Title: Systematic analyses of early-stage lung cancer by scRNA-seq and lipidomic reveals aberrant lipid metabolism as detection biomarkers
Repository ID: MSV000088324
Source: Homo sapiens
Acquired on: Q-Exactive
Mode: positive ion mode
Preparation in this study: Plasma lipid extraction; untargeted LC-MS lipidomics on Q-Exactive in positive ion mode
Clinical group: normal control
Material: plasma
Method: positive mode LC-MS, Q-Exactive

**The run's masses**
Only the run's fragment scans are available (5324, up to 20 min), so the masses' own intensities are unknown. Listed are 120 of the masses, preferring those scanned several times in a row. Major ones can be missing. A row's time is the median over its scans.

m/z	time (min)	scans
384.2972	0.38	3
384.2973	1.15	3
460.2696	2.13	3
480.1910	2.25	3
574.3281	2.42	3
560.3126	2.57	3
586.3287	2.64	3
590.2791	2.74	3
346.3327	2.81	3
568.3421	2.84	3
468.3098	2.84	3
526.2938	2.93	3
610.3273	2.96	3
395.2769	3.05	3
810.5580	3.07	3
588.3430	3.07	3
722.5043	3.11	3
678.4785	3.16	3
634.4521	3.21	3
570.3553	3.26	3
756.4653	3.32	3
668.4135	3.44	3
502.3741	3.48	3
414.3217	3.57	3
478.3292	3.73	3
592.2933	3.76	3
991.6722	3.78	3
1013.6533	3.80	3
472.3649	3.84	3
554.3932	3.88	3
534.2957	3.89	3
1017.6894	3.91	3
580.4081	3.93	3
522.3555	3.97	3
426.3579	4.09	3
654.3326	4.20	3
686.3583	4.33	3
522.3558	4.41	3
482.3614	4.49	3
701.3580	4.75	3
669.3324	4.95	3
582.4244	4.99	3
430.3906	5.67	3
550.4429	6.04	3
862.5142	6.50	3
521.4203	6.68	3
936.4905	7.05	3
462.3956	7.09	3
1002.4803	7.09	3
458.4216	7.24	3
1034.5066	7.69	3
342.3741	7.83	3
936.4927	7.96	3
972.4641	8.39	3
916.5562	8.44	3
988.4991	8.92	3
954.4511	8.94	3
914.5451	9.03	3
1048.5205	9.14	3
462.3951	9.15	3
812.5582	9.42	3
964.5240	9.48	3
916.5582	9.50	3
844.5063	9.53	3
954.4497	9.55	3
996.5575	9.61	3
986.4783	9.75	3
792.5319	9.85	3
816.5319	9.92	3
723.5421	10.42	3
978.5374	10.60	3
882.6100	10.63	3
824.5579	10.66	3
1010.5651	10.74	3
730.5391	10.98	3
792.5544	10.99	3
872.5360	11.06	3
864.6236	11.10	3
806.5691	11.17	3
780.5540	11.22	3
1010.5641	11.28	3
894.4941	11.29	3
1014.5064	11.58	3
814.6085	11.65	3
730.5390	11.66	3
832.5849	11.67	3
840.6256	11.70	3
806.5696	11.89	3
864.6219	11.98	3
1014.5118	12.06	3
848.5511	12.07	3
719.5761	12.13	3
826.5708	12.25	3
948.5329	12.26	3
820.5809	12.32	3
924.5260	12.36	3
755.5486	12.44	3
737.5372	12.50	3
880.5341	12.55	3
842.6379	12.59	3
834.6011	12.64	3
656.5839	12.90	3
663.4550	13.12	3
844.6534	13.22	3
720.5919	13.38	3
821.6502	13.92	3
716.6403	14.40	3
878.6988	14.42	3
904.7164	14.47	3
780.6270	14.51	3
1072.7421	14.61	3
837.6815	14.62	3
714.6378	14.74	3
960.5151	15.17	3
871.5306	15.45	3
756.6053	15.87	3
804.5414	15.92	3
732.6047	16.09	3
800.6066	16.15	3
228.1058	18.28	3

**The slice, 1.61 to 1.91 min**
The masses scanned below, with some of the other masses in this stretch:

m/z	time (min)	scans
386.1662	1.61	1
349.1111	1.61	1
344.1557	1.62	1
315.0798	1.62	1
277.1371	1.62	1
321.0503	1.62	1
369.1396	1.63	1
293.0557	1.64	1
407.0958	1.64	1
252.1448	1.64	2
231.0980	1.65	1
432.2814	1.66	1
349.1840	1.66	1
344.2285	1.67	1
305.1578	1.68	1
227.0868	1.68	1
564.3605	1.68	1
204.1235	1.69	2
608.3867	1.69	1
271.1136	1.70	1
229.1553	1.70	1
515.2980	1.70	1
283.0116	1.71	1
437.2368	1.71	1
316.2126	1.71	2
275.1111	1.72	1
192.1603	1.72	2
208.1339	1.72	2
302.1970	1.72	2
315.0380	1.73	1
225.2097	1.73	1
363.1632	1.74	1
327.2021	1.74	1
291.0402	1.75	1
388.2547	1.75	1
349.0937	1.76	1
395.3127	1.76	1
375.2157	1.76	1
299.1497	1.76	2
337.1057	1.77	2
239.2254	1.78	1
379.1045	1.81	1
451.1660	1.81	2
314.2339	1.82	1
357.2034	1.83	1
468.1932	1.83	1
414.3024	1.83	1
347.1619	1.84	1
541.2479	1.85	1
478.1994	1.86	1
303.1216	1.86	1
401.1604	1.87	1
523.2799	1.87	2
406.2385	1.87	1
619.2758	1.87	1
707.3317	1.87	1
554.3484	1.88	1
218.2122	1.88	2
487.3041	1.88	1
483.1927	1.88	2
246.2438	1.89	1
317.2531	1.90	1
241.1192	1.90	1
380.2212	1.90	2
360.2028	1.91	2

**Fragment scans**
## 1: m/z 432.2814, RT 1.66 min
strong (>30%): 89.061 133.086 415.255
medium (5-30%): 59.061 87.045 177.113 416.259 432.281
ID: [M+NH4]+ of C18H38O10, probably Nonaethylene glycol, OCCOCCOCCOCCOCCOCCOCCOCCOCCO. Estimated probability 0.86. Likely class: Organooxygen compounds.
Ranked candidates for C18H38O10 [M+NH4]+:
  Nonaethylene glycol, OCCOCCOCCOCCOCCOCCOCCOCCOCCO 86%
  not listed 14%
Annotated peaks:
  87.045 = C4H7O2+
  89.061 = C4H9O2+
  133.086 = C6H13O3+
  177.113 = C8H17O4+
  415.255 = C18H39O10+ (NH3 lost)
  432.281 = C18H42NO10+ (precursor)

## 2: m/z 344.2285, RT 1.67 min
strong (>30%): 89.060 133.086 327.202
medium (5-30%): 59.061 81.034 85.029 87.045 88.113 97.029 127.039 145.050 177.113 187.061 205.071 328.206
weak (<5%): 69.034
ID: C14H30O8, seen as [M+NH4]+; assigned to heptaethylene glycol, OCCOCCOCCOCCOCCOCCOCCO. Estimated probability 0.91. Likely class: Organooxygen compounds.
Ranked candidates for C14H30O8 [M+NH4]+:
  heptaethylene glycol, OCCOCCOCCOCCOCCOCCOCCO 91%
  not listed 9%
Annotated peaks:
  69.034 = C4H5O+
  81.034 = C5H5O+
  85.029 = C4H5O2+
  87.045 = C4H7O2+
  89.060 = C4H9O2+
  97.029 = C5H5O2+
  127.039 = C6H7O3+
  133.086 = C6H13O3+
  145.050 = C6H9O4+
  177.113 = C8H17O4+
  187.061 = C8H11O5+
  327.202 = C14H31O8+ (NH3 lost)

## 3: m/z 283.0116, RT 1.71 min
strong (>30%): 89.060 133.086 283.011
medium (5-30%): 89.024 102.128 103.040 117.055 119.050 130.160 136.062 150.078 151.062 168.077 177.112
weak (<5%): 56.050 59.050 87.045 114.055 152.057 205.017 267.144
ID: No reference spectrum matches. Formula: undetermined. Small ions: 117.055 C5H9O3+, 103.040 C4H7O3+, 89.060 C4H9O2+, 89.024 C3H5O3+. Possible markers: 89.060 (polyethylene glycol unit).

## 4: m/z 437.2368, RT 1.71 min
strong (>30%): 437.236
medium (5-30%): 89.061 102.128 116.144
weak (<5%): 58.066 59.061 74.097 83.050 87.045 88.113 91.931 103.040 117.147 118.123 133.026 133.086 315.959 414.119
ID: Appears at about the same time as scan 1, and together they fit one molecule, C18H38O10, as [M+NH4]+ there and [M+Na]+ here. From this scan alone: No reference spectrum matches. Formula: undetermined. Small ions: 118.123 C6H16NO+, 116.144 C7H18N+, 103.040 C4H7O3+, 102.128 C6H16N+, 89.061 C4H9O2+, 88.113 C5H14N+, 87.045 C4H7O2+, 74.097 C4H12N+, 59.061 C2H7N2+, 58.066 C3H8N+. Possible markers: 89.061 (polyethylene glycol unit).

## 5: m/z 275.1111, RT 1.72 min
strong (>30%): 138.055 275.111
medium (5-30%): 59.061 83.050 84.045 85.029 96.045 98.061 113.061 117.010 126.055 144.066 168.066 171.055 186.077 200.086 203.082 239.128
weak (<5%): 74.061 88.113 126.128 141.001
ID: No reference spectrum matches. Formula: undetermined. Small ions: 144.066 C6H10NO3+, 88.113 C5H14N+, 85.029 C4H5O2+, 84.045 C4H6NO+, 74.061 C3H8NO+, 59.061 C2H7N2+.

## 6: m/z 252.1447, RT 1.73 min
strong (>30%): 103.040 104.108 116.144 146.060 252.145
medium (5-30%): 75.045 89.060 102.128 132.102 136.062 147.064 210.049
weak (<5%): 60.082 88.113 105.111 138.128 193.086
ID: Likely formula C10H22NO6 ([M]+, ion C10H22NO6+). This scan alone may not settle the call. Estimated probability 0.73.
Ranked candidates for C10H22NO6 [M]+:
  C[N+](C)(C)CCOC(=O)C(O)C(O)C(O)CO (in silico) 14%
  not listed 86%
Annotated peaks:
  60.082 = C3H10N+
  75.045 = C3H7O2+
  88.113 = C5H14N+
  89.060 = C4H9O2+
  102.128 = C6H16N+
  103.040 = C4H7O3+
  104.108 = C5H14NO+
  116.144 = C7H18N+
  132.102 = C6H14NO2+
  136.062 = C4H10NO4+
  138.128 = C9H16N+
  252.145 = C10H22NO6+ (precursor)

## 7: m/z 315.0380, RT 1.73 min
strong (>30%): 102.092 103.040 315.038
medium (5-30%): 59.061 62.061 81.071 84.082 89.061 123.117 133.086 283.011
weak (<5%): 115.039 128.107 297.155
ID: Best ion formula, uncertain: C7H18NaO8P2+. Much of the strong signal is not assigned to this ion.

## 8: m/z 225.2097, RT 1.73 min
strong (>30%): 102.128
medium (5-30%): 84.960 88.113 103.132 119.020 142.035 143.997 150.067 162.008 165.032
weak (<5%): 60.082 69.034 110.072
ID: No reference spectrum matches. Formula: undetermined. Small ions: 102.128 C6H16N+, 88.113 C5H14N+.

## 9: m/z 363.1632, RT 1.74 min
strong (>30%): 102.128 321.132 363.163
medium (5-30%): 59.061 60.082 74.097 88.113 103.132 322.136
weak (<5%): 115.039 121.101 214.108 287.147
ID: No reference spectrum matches. Formula: undetermined. Small ions: 102.128 C6H16N+, 88.113 C5H14N+, 74.097 C4H12N+, 60.082 C3H10N+, 59.061 C2H7N2+.

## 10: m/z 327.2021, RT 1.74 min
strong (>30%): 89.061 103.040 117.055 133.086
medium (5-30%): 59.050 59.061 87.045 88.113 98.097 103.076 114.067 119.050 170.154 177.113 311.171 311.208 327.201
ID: Comes out with scan 2, and the two masses fit one molecule, C14H30O8, as [M+NH4]+ there and [M+H]+ here. Tentatively heptaethylene glycol, OCCOCCOCCOCCOCCOCCOCCO (C14H30O8, [M+H]+). Estimated probability 0.56. Likely class: Organooxygen compounds.
Ranked candidates for C14H30O8 [M+H]+:
  heptaethylene glycol, OCCOCCOCCOCCOCCOCCOCCO 56%
  not listed 44%
Annotated peaks:
  59.050 = C3H7O+
  87.045 = C4H7O2+
  89.061 = C4H9O2+
  103.040 = C4H7O3+
  103.076 = C5H11O2+
  117.055 = C5H9O3+
  119.050 = C8H7O+
  133.086 = C6H13O3+
  177.113 = C8H17O4+
  311.171 = C13H27O8+ (CH4 lost)
  327.201 = C14H31O8+ (precursor)

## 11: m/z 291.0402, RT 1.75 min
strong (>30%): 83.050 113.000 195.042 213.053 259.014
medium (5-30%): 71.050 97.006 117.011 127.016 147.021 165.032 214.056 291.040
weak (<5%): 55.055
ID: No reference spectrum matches. Candidate ion formulas, none certain: C7H17O8P2+ 0.60. Top candidate: [M+H]+ of C7H16O8P2. Assuming C7H17O8P2+: fragments: 259.014 C6H13O7P2+, 195.042 C6H12O5P+, 165.032 C5H10O4P+, 147.021 C5H8O3P+, 127.016 C2H8O4P+, 113.000 CH6O4P+, 97.006 CH6O3P+, 83.050 C5H7O+, 71.050 C4H7O+, 55.055 C4H7+.

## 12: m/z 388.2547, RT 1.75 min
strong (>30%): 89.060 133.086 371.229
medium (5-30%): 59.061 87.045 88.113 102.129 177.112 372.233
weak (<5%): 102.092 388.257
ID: [M+NH4]+ of C16H34O9, probably Octaethylene glycol, OCCOCCOCCOCCOCCOCCOCCOCCO. Estimated probability 0.89. Likely class: Organooxygen compounds.
Ranked candidates for C16H34O9 [M+NH4]+:
  Octaethylene glycol, OCCOCCOCCOCCOCCOCCOCCOCCO 89%
  not listed 11%
Annotated peaks:
  87.045 = C4H7O2+
  89.060 = C4H9O2+
  133.086 = C6H13O3+
  177.112 = C8H17O4+
  371.229 = C16H35O9+ (NH3 lost)
  388.257 = C16H38NO9+ (precursor)

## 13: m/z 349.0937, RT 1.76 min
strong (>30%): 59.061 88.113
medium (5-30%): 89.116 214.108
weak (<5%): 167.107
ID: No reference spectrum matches. Formula: undetermined. Small ions: 88.113 C5H14N+, 59.061 C2H7N2+.

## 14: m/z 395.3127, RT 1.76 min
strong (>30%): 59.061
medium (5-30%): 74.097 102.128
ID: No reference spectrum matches. Candidate ion formulas, none certain: C19H43N2O6+ 0.15. Small ions: 102.128 C6H16N+, 74.097 C4H12N+, 59.061 C2H7N2+.

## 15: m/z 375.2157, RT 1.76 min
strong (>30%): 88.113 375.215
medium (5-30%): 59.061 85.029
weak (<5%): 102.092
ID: Ion formula C22H31O5+; adduct and structure open. This scan alone may not settle the call. Much of the strong signal is not assigned to this ion.

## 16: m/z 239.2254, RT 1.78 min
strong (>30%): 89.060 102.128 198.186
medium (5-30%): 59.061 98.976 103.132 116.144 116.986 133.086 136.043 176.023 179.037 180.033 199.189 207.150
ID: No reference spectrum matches. Formula: undetermined. Small ions: 116.144 C7H18N+, 102.128 C6H16N+, 59.061 C2H7N2+.

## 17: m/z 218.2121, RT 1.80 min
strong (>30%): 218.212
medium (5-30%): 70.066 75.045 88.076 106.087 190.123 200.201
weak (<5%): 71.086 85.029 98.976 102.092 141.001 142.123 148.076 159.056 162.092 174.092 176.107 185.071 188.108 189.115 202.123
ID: Likely formula C12H27NO2 ([M+H]+, ion C12H28NO2+). Estimated probability 0.87. Likely class: Organonitrogen compounds.
Ranked candidates for C12H27NO2 [M+H]+:
  2-[2-hydroxyethyl(octyl)amino]ethanol, CCCCCCCCN(CCO)CCO 44%
  not listed 56%
Annotated peaks:
  70.066 = C4H8N+
  71.086 = C5H11+
  75.045 = C3H7O2+
  88.076 = C4H10NO+
  102.092 = C5H12NO+
  106.087 = C4H12NO2+
  200.201 = C12H26NO+ (H2O lost)
  218.212 = C12H28NO2+ (precursor)

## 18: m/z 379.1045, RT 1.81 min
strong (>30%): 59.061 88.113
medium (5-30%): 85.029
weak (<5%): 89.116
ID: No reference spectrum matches. Candidate ion formulas, none certain: C19H15N4O5+ 0.16. Small ions: 88.113 C5H14N+, 85.029 C4H5O2+, 59.061 C2H7N2+.

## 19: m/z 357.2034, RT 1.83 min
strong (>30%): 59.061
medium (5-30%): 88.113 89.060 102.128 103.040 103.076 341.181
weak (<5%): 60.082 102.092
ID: Best ion formula, uncertain: C22H29O4+. Another ion of the same compound would help confirm this. Much of the strong signal is not assigned to this ion.

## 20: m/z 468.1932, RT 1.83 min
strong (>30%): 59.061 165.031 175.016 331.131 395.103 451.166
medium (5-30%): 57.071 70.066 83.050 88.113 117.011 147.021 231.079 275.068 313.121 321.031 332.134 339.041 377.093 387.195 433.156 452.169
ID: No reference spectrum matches. Candidate ion formulas, none certain: C21H31N3O7P+ 0.14; C20H30N5O6S+ 0.11. Losses from the precursor: H2O + NH3 to 433.156. Small ions: 88.113 C5H14N+, 70.066 C4H8N+, 59.061 C2H7N2+, 57.071 C4H9+.

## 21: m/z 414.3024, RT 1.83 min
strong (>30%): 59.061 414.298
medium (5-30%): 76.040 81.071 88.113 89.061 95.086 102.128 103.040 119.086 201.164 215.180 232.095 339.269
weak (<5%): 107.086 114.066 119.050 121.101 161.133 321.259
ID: Ion formula C26H40NO3+; adduct and structure open. This scan alone may not settle the call. Much of the strong signal is not assigned to this ion.

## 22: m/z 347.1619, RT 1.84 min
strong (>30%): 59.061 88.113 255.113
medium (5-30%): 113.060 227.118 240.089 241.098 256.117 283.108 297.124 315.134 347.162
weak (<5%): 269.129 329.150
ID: Best ion formula, uncertain: C18H23N2O5+. The call may need more than this one scan. Estimated probability 0.58.
Annotated peaks:
  59.061 = C2H7N2+
  88.113 = C5H14N+
  113.060 = C6H9O2+
  227.118 = C14H15N2O+
  240.089 = C11H14NO5+
  241.098 = C14H13N2O2+
  255.113 = C15H15N2O2+ (C3H8O3 lost)
  269.129 = C16H17N2O2+ (C2H6O3 lost)
  283.108 = C16H15N2O3+
  297.124 = C17H17N2O3+
  315.134 = C17H19N2O4+ (CH4O lost)
  329.150 = C18H21N2O4+ (H2O lost)
  347.162 = C18H23N2O5+ (precursor)

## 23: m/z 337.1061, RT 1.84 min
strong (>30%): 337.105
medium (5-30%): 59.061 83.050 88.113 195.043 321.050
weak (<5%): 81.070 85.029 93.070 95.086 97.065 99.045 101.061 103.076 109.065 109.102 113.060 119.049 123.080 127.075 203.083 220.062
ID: Best ion formula, uncertain: C18H18NaO5+. The call may need more than this one scan.

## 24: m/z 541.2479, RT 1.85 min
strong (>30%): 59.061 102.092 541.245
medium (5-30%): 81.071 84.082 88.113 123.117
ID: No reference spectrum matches. Formula: undetermined. Small ions: 123.117 C9H15+, 88.113 C5H14N+, 84.082 C5H10N+, 81.071 C6H9+, 59.061 C2H7N2+.

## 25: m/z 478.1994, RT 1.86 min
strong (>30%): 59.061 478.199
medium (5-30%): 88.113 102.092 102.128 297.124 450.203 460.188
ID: Best ion formula, uncertain: C26H28N3O6+. This scan alone may not settle the call. Estimated probability 0.58.
Annotated peaks:
  59.061 = C2H7N2+
  88.113 = C5H14N+
  102.092 = C5H12NO+
  102.128 = C6H16N+
  297.124 = C17H17N2O3+
  450.203 = C25H28N3O5+ (CO lost)
  460.188 = C26H26N3O5+ (H2O lost)
  478.199 = C26H28N3O6+ (precursor)

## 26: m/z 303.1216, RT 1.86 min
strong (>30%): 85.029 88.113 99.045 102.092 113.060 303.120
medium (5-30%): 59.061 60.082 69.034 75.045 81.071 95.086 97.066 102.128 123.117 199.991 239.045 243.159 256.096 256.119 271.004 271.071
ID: Best ion formula, uncertain: C15H20NaO5+. Another ion of the same compound would help confirm this. Estimated probability 0.72.
Annotated peaks:
  69.034 = C4H5O+
  75.045 = C3H7O2+
  81.071 = C6H9+
  85.029 = C4H5O2+
  95.086 = C7H11+
  97.066 = C6H9O+
  99.045 = C5H7O2+
  113.060 = C6H9O2+
  123.117 = C9H15+
  303.120 = C15H20NaO5+ (precursor)

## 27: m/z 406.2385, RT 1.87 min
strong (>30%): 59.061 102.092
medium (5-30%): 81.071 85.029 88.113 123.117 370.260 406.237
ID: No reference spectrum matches. Formula: undetermined. Small ions: 123.117 C9H15+, 88.113 C5H14N+, 85.029 C4H5O2+, 81.071 C6H9+, 59.061 C2H7N2+.

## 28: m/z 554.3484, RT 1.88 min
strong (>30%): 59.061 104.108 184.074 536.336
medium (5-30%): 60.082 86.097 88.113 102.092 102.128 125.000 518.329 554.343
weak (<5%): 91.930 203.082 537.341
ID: Tentatively the lipid PC 18:0;O (C26H52NO9P, [M+H]+). Estimated probability 0.53.
Annotated peaks:
  60.082 = C3H10N+
  86.097 = C5H12N+
  88.113 = C5H14N+
  102.092 = C5H12NO+
  102.128 = C6H16N+
  104.108 = C5H14NO+
  125.000 = C2H6O4P+
  518.329 = C26H49NO7P+ (2 H2O lost)
  536.336 = C26H51NO8P+ (H2O lost)
  554.343 = C26H53NO9P+ (precursor)

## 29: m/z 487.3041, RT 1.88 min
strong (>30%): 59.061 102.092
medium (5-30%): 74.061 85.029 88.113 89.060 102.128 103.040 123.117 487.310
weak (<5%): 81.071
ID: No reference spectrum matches. Formula: undetermined. Small ions: 123.117 C9H15+, 103.040 C4H7O3+, 102.128 C6H16N+, 89.060 C4H9O2+, 88.113 C5H14N+, 85.029 C4H5O2+, 74.061 C3H8NO+, 59.061 C2H7N2+.

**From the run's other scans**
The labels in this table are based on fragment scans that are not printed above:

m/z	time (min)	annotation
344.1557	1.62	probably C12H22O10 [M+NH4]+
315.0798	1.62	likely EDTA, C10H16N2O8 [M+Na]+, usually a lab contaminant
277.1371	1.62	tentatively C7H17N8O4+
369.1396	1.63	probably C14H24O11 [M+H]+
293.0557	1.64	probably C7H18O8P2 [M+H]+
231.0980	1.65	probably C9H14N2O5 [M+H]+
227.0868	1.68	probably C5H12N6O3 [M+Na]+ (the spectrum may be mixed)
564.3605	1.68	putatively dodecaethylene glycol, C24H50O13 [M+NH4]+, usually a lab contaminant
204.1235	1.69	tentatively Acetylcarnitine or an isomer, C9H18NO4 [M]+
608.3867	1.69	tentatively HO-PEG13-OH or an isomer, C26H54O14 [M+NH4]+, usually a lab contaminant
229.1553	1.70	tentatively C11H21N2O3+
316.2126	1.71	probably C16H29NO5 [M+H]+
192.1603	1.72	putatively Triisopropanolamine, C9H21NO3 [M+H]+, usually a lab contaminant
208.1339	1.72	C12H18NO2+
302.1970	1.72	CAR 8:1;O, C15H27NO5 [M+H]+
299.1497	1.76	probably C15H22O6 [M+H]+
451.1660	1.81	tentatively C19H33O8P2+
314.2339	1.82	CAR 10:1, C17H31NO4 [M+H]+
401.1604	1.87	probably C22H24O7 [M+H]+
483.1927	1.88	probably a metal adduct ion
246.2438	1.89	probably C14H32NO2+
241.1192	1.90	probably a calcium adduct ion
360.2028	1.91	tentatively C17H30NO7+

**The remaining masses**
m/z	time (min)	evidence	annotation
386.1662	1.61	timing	probably [M+NH4]+ of the molecule that gives 369.1396 (C14H24O11)
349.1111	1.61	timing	probably [M+Na]+ of the molecule that gives 344.1557 (C12H22O10)
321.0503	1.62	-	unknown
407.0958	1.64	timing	probably [M+K]+ of the molecule that gives 369.1396 (C14H24O11)
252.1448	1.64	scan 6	probably C10H22NO6 [M]+
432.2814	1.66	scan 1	likely Nonaethylene glycol, C18H38O10 [M+NH4]+, usually a lab contaminant
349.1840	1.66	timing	probably [M+Na]+ of the molecule that gives 344.2285 (heptaethylene glycol), usually a lab contaminant
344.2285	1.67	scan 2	heptaethylene glycol, C14H30O8 [M+NH4]+, usually a lab contaminant
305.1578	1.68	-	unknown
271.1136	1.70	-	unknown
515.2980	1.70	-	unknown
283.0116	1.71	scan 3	unknown
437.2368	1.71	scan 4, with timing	probably [M+Na]+ of the molecule that gives 432.2814 (likely Nonaethylene glycol), usually a lab contaminant
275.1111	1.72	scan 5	unknown
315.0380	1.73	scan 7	tentatively C7H18NaO8P2+ (the spectrum may be mixed)
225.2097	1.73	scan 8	unknown
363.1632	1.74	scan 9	unknown
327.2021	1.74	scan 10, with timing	probably [M+H]+ of the molecule that gives 344.2285 (heptaethylene glycol), usually a lab contaminant
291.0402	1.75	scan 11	unknown
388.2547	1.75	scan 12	likely Octaethylene glycol, C16H34O9 [M+NH4]+, usually a lab contaminant
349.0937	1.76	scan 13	unknown
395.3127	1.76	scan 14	unknown
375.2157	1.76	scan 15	probably C22H31O5+ (the spectrum may be mixed)
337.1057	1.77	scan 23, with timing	tentatively C18H18NaO5+, though it may just be [M+K]+ of the molecule that gives 299.1497 (C15H22O6)
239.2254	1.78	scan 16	unknown
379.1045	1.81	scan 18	unknown
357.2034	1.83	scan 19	tentatively C22H29O4+ (the spectrum may be mixed)
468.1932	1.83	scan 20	unknown
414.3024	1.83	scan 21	probably C26H40NO3+ (the spectrum may be mixed)
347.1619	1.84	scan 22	tentatively C18H23N2O5+
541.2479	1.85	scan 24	unknown
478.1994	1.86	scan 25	tentatively C26H28N3O6+
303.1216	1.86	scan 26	tentatively C15H20NaO5+
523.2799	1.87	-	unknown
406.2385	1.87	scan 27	unknown
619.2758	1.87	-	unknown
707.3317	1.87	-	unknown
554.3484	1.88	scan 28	tentatively PC 18:0;O, C26H52NO9P [M+H]+
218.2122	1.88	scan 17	probably C12H27NO2 [M+H]+
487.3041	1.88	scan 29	unknown
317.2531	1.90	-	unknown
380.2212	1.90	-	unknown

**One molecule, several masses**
- At 1.62 min, 2 masses probably come from one molecule, C12H22O10: 344.1557 [M+NH4]+ and 349.1111 [M+Na]+.
- At 1.63 min, 3 masses probably come from one molecule, C14H24O11: 369.1396 [M+H]+, 386.1662 [M+NH4]+ and 407.0958 [M+K]+.
- At 1.66 min, 2 masses probably come from one molecule, likely Nonaethylene glycol (C18H38O10), usually a lab contaminant: 432.2814 [M+NH4]+ and 437.2368 [M+Na]+.
- At 1.67 min, 3 masses probably come from one molecule, heptaethylene glycol (C14H30O8), usually a lab contaminant: 344.2285 [M+NH4]+, 327.2021 [M+H]+ and 349.1840 [M+Na]+.